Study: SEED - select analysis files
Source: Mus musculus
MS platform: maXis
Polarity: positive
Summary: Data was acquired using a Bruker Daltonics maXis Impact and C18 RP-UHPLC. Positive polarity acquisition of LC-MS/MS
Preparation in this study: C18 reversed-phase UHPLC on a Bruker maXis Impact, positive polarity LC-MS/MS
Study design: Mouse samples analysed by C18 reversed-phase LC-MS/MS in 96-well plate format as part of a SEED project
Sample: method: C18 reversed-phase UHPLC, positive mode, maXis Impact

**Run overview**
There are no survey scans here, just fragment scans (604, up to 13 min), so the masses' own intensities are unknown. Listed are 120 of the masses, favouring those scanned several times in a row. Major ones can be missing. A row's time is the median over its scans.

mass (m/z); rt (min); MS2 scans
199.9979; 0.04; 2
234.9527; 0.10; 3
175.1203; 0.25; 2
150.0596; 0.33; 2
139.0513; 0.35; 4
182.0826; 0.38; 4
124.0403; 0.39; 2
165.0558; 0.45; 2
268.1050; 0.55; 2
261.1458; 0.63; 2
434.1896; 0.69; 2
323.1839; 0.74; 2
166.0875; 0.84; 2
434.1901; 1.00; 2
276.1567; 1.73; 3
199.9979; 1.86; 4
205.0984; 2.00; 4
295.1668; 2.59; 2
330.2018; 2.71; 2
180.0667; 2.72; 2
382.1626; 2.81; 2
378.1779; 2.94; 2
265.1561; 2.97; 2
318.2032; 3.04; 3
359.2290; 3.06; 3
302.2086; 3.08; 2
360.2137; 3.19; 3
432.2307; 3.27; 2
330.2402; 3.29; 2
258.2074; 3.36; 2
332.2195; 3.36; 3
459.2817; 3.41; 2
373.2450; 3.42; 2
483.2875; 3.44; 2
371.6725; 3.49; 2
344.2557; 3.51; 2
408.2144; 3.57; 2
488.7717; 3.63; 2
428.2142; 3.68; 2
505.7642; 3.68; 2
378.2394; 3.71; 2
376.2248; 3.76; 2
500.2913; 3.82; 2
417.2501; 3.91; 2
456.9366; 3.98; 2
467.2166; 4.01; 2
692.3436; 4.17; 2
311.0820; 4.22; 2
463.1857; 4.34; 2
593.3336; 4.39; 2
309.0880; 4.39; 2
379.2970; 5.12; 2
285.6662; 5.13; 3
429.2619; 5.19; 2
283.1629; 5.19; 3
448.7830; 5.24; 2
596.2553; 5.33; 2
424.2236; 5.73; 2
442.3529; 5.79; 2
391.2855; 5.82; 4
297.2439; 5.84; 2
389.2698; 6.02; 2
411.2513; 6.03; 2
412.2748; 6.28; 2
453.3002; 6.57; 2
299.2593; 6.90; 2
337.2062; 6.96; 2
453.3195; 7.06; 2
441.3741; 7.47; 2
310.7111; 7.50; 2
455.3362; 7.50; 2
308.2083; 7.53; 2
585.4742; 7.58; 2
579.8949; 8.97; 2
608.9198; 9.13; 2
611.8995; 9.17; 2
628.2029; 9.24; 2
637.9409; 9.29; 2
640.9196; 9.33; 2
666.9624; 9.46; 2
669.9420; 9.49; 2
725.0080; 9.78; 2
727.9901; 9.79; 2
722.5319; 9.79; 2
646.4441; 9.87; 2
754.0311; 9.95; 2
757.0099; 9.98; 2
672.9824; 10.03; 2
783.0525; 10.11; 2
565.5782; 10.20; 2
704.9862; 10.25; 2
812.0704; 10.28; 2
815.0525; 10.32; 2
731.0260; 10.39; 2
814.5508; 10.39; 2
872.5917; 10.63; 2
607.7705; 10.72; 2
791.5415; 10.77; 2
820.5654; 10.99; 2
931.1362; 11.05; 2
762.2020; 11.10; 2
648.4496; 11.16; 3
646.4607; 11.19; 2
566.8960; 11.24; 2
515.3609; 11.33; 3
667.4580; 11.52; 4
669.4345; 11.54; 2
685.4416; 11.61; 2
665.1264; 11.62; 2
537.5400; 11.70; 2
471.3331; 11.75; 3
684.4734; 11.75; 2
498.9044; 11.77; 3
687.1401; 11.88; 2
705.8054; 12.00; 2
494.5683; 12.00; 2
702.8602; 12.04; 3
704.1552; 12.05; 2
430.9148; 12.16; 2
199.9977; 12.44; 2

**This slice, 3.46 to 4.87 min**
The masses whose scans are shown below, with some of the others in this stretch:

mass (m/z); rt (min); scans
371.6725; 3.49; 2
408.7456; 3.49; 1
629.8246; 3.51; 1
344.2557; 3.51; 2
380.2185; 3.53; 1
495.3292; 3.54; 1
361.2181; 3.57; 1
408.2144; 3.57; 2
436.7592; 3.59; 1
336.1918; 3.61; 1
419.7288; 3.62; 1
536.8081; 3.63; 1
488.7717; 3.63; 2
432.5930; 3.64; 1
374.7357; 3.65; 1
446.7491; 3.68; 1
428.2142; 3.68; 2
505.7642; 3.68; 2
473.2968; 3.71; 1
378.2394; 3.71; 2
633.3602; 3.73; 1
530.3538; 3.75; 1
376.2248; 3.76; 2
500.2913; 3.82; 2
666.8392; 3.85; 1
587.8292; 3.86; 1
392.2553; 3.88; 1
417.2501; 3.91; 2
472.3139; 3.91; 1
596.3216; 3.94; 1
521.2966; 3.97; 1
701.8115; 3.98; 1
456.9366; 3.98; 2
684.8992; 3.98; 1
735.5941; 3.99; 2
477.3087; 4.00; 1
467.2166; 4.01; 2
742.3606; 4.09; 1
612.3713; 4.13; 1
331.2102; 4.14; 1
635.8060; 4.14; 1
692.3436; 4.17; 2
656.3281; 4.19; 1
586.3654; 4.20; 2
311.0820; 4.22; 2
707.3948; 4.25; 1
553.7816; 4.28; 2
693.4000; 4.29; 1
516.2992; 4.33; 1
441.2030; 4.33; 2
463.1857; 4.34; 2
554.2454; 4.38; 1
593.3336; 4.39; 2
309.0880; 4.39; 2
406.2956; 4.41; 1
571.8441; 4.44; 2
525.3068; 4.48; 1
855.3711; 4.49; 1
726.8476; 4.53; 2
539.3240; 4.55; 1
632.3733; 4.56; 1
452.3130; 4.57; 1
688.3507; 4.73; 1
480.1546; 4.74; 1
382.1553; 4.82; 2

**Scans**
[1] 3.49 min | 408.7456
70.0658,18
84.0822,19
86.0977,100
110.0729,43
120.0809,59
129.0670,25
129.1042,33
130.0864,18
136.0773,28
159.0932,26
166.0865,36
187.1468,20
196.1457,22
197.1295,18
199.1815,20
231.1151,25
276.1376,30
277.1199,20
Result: Low-mass fragments fit 129.1042 C6H13N2O+, 86.0977 C5H12N+, 84.0822 C5H10N+, 70.0658 C4H8N+. Often a marker: 86.0977 (leucine or isoleucine immonium), 84.0822 (lysine or pipecolate immonium), 70.0658 (proline immonium); isomers are possible.

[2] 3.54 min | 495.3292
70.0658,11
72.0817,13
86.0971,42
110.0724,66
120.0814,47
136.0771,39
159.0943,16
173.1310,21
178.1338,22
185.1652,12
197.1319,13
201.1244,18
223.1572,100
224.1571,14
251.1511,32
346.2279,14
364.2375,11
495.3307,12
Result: Likely formula C24H42N6O5 ([M+H]+, ion C24H43N6O5+). Confidence 0.81.
Peak formulas, by exact mass: 70.0658 C4H8N+ | 72.0817 C4H10N+ | 86.0971 C5H12N+ | 110.0724 C5H8N3+ | 120.0814 C8H10N+ | 136.0771 C8H10NO+ | 173.1310 C8H17N2O2+ | 178.1338 C10H16N3+ | 185.1652 C10H21N2O+ | 201.1244 C9H17N2O3+ | 251.1511 C12H19N4O2+ | 495.3307 precursor

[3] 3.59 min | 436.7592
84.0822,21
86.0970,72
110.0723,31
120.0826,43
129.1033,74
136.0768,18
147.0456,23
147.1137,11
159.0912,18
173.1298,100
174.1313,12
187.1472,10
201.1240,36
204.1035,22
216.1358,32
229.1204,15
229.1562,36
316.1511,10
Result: Low-mass fragments fit 120.0826 C8H10N+, 86.0970 C5H12N+, 84.0822 C5H10N+. Often a marker: 120.0826 (phenylalanine immonium), 86.0970 (leucine or isoleucine immonium), 84.0822 (lysine or pipecolate immonium); isomers are possible.

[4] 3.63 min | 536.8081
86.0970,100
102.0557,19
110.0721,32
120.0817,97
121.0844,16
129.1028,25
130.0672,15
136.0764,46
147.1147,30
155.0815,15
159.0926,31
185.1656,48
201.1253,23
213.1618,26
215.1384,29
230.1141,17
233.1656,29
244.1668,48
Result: Low-mass fragments fit 120.0817 C8H10N+, 102.0557 C4H8NO2+, 86.0970 C5H12N+. Often a marker: 120.0817 (phenylalanine immonium), 86.0970 (leucine or isoleucine immonium); isomers are possible.

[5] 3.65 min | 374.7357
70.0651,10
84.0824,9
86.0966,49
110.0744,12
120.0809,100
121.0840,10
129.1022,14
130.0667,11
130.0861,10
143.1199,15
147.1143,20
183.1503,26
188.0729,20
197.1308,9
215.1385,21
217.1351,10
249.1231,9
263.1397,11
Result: Low-mass fragments fit 143.1199 C7H15N2O+, 130.0667 C9H8N+, 86.0966 C5H12N+, 84.0824 C5H10N+, 70.0651 C4H8N+. Often a marker: 86.0966 (leucine or isoleucine immonium); isomers are possible.

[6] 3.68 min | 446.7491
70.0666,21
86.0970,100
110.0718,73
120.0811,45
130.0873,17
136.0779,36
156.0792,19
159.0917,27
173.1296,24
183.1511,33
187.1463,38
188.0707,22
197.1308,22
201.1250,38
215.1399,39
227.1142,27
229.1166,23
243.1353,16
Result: Low-mass fragments fit 86.0970 C5H12N+, 70.0666 C4H8N+. Often a marker: 86.0970 (leucine or isoleucine immonium), 70.0666 (proline immonium); isomers are possible.

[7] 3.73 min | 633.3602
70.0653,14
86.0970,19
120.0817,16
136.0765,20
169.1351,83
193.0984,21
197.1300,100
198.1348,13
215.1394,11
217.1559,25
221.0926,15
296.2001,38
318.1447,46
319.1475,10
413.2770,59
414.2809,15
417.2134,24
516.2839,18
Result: Likely formula C31H48N6O8 ([M+H]+, ion C31H49N6O8+). Confidence 0.90. Likely class: Polypeptides.
Ranked candidates for C31H48N6O8 [M+H]+: CC(C)C(NC(=O)C(NC(=O)C(NC(=O)C1CCCN1C(=O)C(Cc1ccc(O)cc1)NC(=O)CN)C(C)C)C(C)C)C(=O)O (in silico) (0.22) | something else (0.78)
Peak formulas, by exact mass: 70.0653 C4H8N+ | 86.0970 C5H12N+ | 120.0817 C8H10N+ | 136.0765 C8H10NO+ | 169.1351 C9H17N2O+ | 193.0984 C10H13N2O2+ | 197.1300 C10H17N2O2+ | 215.1394 C10H19N2O3+ | 217.1559 C10H21N2O3+ | 221.0926 C11H13N2O3+ | 296.2001 C15H26N3O3+ | 516.2839 C26H38N5O6+

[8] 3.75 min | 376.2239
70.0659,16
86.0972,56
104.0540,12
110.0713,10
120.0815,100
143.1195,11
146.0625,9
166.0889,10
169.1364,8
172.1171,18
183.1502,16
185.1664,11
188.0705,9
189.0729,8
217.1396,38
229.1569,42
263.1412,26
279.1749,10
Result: Low-mass fragments fit 120.0815 C8H10N+, 86.0972 C5H12N+, 70.0659 C4H8N+. Often a marker: 120.0815 (phenylalanine immonium), 86.0972 (leucine or isoleucine immonium), 70.0659 (proline immonium); isomers are possible.

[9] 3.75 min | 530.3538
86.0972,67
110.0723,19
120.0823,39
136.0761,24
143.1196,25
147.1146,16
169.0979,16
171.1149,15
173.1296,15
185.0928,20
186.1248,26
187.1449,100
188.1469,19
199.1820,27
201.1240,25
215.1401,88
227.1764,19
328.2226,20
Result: Likely formula C25H47N5O7 ([M+H]+, ion C25H48N5O7+). Confidence 0.92. Likely class: Carboxylic acids and derivatives.
Peak formulas, by exact mass: 86.0972 C5H12N+ | 110.0723 C5H8N3+ | 120.0823 C8H10N+ | 136.0761 C8H10NO+ | 143.1196 C7H15N2O+ | 147.1146 C6H15N2O2+ | 169.0979 C8H13N2O2+ | 171.1149 C8H15N2O2+ | 173.1296 C8H17N2O2+ | 185.0928 C8H13N2O3+ | 186.1248 C8H16N3O2+ | 187.1449 C9H19N2O2+ | 199.1820 C11H23N2O+ | 201.1240 C9H17N2O3+ | 215.1401 C10H19N2O3+ | 227.1764 C12H23N2O2+

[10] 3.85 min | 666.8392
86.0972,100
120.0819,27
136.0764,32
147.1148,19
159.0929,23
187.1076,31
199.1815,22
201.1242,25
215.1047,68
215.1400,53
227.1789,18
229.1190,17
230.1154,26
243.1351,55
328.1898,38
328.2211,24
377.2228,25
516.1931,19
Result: Low-mass fragments fit 120.0819 C8H10N+, 86.0972 C5H12N+. Often a marker: 120.0819 (phenylalanine immonium), 86.0972 (leucine or isoleucine immonium); isomers are possible.

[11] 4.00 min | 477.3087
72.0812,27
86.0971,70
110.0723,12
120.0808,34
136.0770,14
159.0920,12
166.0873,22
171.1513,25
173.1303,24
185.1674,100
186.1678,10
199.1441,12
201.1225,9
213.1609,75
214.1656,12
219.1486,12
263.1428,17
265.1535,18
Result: Likely formula C25H40N4O5 ([M+H]+, ion C25H41N4O5+). Confidence 0.90. Likely class: Polypeptides.
Ranked candidates for C25H40N4O5 [M+H]+: CC(C)CC(N)C(=O)NC(C(=O)NC(C(=O)NC(Cc1ccccc1)C(=O)O)C(C)C)C(C)C (in silico) (0.10) | CCC(C)C(N)C(=O)NC(C(=O)NC(C(=O)NC(Cc1ccccc1)C(=O)O)C(C)C)C(C)C (in silico) (0.04) | CC(C)CC(NC(=O)C(N)C(C)C)C(=O)NC(C(=O)NC(Cc1ccccc1)C(=O)O)C(C)C (in silico) (0.03) | something else (0.83)
Peak formulas, by exact mass: 72.0812 C4H10N+ | 86.0971 C5H12N+ | 110.0723 C5H8N3+ | 120.0808 C8H10N+ | 136.0770 C8H10NO+ | 159.0920 C10H11N2+ | 166.0873 C9H12NO2+ | 171.1513 C9H19N2O+ | 173.1303 C8H17N2O2+ | 185.1674 C10H21N2O+ | 199.1441 C10H19N2O2+ | 213.1609 C11H21N2O2+ | 263.1428 C14H19N2O3+ | 265.1535 C9H21N4O5+

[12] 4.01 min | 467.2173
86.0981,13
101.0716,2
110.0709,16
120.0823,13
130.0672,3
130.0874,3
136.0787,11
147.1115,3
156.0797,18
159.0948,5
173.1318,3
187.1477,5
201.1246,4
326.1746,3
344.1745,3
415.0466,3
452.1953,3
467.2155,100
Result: Likely formula C24H32N2O6 ([M+Na]+, ion C24H32N2NaO6+). This ion alone may not settle the call. Confidence 0.74.
Peak formulas, by exact mass: 86.0981 C5H12N+ | 101.0716 C4H9N2O+ | 120.0823 C8H10N+ | 130.0672 C9H8N+ | 130.0874 C6H12NO2+ | 156.0797 C9H11NNa+ | 467.2155 precursor

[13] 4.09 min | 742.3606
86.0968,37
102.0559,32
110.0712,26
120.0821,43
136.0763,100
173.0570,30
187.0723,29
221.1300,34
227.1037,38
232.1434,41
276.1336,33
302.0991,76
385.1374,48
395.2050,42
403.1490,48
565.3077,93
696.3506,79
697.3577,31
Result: Low-mass fragments fit 120.0821 C8H10N+, 102.0559 C4H8NO2+, 86.0968 C5H12N+. Often a marker: 120.0821 (phenylalanine immonium), 86.0968 (leucine or isoleucine immonium); isomers are possible.

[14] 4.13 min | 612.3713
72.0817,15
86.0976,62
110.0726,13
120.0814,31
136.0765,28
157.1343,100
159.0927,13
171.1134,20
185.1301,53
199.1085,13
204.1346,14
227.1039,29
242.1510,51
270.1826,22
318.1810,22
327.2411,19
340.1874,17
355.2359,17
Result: Low-mass fragments fit 120.0814 C8H10N+, 86.0976 C5H12N+, 72.0817 C4H10N+. Often a marker: 120.0814 (phenylalanine immonium), 86.0976 (leucine or isoleucine immonium); isomers are possible.

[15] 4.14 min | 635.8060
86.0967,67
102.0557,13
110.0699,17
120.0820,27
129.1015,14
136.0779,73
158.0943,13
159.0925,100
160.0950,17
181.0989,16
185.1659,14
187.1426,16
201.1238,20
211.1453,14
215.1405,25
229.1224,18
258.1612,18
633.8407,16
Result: Low-mass fragments fit 120.0820 C8H10N+, 102.0557 C4H8NO2+, 86.0967 C5H12N+. Often a marker: 120.0820 (phenylalanine immonium), 86.0967 (leucine or isoleucine immonium); isomers are possible.

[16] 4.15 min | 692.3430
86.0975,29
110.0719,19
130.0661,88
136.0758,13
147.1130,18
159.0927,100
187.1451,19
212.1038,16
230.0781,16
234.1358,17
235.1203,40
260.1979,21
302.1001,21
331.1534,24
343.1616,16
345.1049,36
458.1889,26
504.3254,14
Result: Low-mass fragments fit 147.1130 C6H15N2O2+, 130.0661 C9H8N+, 86.0975 C5H12N+. Often a marker: 130.0661 (indole methylene), 86.0975 (leucine or isoleucine immonium); isomers are possible.

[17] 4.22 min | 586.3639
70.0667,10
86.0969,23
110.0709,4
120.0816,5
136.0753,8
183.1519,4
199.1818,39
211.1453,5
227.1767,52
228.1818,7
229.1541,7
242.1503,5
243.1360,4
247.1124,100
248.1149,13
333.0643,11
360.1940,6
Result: Low-mass fragments fit 120.0816 C8H10N+, 86.0969 C5H12N+, 70.0667 C4H8N+. Often a marker: 86.0969 (leucine or isoleucine immonium); isomers are possible.

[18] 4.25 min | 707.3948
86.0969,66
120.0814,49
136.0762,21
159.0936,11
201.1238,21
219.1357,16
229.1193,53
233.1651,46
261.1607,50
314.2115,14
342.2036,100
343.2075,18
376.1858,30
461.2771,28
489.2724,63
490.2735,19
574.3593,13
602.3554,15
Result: Likely formula C34H54N6O10 ([M+H]+, ion C34H55N6O10+). Confidence 0.86.
Peak formulas, by exact mass: 86.0969 C5H12N+ | 120.0814 C8H10N+ | 136.0762 C8H10NO+ | 159.0936 C10H11N2+ | 201.1238 C9H17N2O3+ | 261.1607 C15H21N2O2+ | 602.3554 C31H48N5O7+

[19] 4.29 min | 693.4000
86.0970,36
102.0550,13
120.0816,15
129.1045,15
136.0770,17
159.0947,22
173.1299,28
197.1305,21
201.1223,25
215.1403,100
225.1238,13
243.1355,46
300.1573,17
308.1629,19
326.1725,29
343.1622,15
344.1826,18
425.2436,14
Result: Low-mass fragments fit 129.1045 C6H13N2O+, 120.0816 C8H10N+, 102.0550 C4H8NO2+, 86.0970 C5H12N+. Often a marker: 120.0816 (phenylalanine immonium), 86.0970 (leucine or isoleucine immonium); isomers are possible.

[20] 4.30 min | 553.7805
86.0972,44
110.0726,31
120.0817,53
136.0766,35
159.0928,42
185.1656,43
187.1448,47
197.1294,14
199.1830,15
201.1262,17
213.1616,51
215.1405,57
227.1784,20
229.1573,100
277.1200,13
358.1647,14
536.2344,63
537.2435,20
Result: Low-mass fragments fit 120.0817 C8H10N+, 86.0972 C5H12N+. Often a marker: 120.0817 (phenylalanine immonium), 86.0972 (leucine or isoleucine immonium); isomers are possible.

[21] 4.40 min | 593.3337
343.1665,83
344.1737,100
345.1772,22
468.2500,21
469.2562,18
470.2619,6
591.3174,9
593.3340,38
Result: Likely formula C33H44N4O6 ([M+H]+, ion C33H45N4O6+). Confidence 0.88. Likely class: Tetrapyrroles and derivatives.
Ranked candidates for C33H44N4O6 [M+H]+: CCC1=C(C)C(=O)NC1CC1=NC(=Cc2[nH]c(CC3NC(=O)C(CC)C3C)c(C)c2CCC(=O)O)C(CCC(=O)O)=C1C (in silico) (0.12) | CCC=C(C)C(Cc1[nH]c(C=C2N=C(CC3NC(=O)C(C)=C3CC)C(C)=C2CCC(=O)O)c(CCC(=O)O)c1C)NC=O (0.04) | something else (0.84)
Peak formulas, by exact mass: 468.2500 C26H34N3O5+ | 593.3340 precursor

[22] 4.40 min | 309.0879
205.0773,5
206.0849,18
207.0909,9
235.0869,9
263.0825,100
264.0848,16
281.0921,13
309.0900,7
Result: Likely Flazin, O=C(O)c1cc2c([nH]c3ccccc32)c(-c2ccc(CO)o2)n1 (C17H12N2O4, [M+H]+). Confidence 0.81. Likely class: Harmala alkaloids.
Ranked candidates for C17H12N2O4 [M+H]+: Flazin, O=C(O)c1cc2c([nH]c3ccccc32)c(-c2ccc(CO)o2)n1 (0.81) | something else (0.19)
Peak formulas, by exact mass: 205.0773 C14H9N2+ | 235.0869 C15H11N2O+ loss of C2H2O3 | 263.0825 C16H11N2O2+ loss of CH2O2 | 281.0921 C16H13N2O3+ loss of CO | 309.0900 precursor

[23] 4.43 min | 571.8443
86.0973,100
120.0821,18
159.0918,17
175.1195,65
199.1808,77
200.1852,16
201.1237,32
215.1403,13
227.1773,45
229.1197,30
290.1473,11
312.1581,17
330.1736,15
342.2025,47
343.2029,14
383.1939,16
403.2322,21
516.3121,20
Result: Low-mass fragments fit 120.0821 C8H10N+, 86.0973 C5H12N+. Often a marker: 120.0821 (phenylalanine immonium), 86.0973 (leucine or isoleucine immonium); isomers are possible.

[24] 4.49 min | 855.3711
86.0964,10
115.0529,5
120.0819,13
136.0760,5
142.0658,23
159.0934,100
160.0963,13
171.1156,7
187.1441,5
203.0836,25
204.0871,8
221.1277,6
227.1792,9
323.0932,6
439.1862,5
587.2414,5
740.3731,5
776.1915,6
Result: Low-mass fragments fit 120.0819 C8H10N+, 86.0964 C5H12N+.

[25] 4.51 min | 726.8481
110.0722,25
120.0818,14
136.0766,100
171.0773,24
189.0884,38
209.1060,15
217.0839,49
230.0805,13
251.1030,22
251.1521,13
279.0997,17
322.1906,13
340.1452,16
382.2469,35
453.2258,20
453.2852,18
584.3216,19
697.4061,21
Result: Low-mass fragments fit 120.0818 C8H10N+.

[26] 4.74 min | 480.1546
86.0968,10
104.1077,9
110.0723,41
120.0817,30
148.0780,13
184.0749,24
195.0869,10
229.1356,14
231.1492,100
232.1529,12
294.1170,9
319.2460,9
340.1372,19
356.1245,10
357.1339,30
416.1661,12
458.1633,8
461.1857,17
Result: Low-mass fragments fit 120.0817 C8H10N+, 104.1077 C5H14NO+, 86.0968 C5H12N+. Often a marker: 120.0817 (phenylalanine immonium); isomers are possible.

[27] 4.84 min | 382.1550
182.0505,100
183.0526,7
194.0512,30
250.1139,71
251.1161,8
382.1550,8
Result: Likely formula C16H23N5O4S ([M+H]+, ion C16H24N5O4S+). Confidence 0.72.
Ranked candidates for C16H23N5O4S [M+H]+: CSc1nc(NCC=C(C)C)c2ncn(C3OC(CO)C(O)C3O)c2n1 (0.24) | C=C(C)CCNc1nc(SC)nc2c1ncn2C1OC(CO)C(O)C1O (0.14) | CSc1nc(NC=CC(C)C)c2ncn(C3OC(CO)C(O)C3O)c2n1 (0.03) | something else (0.59)
Peak formulas, by exact mass: 194.0512 C7H8N5S+ | 250.1139 C11H16N5S+ | 382.1550 precursor

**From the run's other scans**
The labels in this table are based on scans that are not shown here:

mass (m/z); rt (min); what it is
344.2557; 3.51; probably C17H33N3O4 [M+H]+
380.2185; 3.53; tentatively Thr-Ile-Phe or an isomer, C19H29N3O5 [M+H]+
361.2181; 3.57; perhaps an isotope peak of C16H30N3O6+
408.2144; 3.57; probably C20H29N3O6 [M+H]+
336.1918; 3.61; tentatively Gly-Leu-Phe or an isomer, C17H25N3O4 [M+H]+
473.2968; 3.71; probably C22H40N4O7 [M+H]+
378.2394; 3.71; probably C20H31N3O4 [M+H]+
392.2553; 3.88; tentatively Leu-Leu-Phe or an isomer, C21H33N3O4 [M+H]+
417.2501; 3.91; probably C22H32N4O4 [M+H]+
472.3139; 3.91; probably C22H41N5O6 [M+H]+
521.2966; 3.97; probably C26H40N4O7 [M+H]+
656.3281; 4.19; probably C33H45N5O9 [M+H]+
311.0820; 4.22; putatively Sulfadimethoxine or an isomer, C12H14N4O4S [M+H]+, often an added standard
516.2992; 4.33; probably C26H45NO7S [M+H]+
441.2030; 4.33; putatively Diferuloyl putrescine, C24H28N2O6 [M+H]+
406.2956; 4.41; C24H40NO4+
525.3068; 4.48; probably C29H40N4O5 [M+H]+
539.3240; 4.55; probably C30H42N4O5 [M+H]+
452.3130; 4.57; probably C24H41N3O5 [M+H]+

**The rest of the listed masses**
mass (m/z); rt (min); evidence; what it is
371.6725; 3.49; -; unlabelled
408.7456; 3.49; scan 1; unlabelled
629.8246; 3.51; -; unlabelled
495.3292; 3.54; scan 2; probably C24H42N6O5 [M+H]+
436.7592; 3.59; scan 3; unlabelled
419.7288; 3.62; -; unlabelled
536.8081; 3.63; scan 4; unlabelled
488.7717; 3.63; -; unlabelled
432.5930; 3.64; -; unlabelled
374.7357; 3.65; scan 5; unlabelled
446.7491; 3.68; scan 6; unlabelled
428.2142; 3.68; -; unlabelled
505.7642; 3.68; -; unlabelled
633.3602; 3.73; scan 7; probably C31H48N6O8 [M+H]+
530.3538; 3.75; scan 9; probably C25H47N5O7 [M+H]+
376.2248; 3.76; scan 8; unlabelled
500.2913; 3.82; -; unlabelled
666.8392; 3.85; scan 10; unlabelled
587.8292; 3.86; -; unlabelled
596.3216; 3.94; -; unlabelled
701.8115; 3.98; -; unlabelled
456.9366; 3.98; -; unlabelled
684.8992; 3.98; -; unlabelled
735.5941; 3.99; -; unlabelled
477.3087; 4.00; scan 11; probably C25H40N4O5 [M+H]+
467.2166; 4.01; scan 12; probably C24H32N2O6 [M+Na]+
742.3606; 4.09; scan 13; unlabelled
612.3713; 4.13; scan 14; unlabelled
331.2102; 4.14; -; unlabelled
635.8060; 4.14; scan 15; unlabelled
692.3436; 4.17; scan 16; unlabelled
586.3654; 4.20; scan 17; unlabelled
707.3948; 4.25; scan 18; probably C34H54N6O10 [M+H]+
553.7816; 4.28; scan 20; unlabelled
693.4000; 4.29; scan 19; unlabelled
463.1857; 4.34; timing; probably [M+Na]+ of the molecule that gives 441.2030 (putatively Diferuloyl putrescine)
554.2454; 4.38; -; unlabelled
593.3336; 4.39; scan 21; probably C33H44N4O6 [M+H]+
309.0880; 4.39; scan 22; likely Flazin, C17H12N2O4 [M+H]+
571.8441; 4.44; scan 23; unlabelled
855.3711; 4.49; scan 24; unlabelled
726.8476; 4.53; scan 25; unlabelled
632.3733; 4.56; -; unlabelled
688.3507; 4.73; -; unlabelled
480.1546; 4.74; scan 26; unlabelled
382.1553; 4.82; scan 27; probably C16H23N5O4S [M+H]+

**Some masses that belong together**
- At 4.33 min, 2 masses probably come from one molecule, putatively Diferuloyl putrescine (C24H28N2O6): 441.2030 [M+H]+ and 463.1857 [M+Na]+.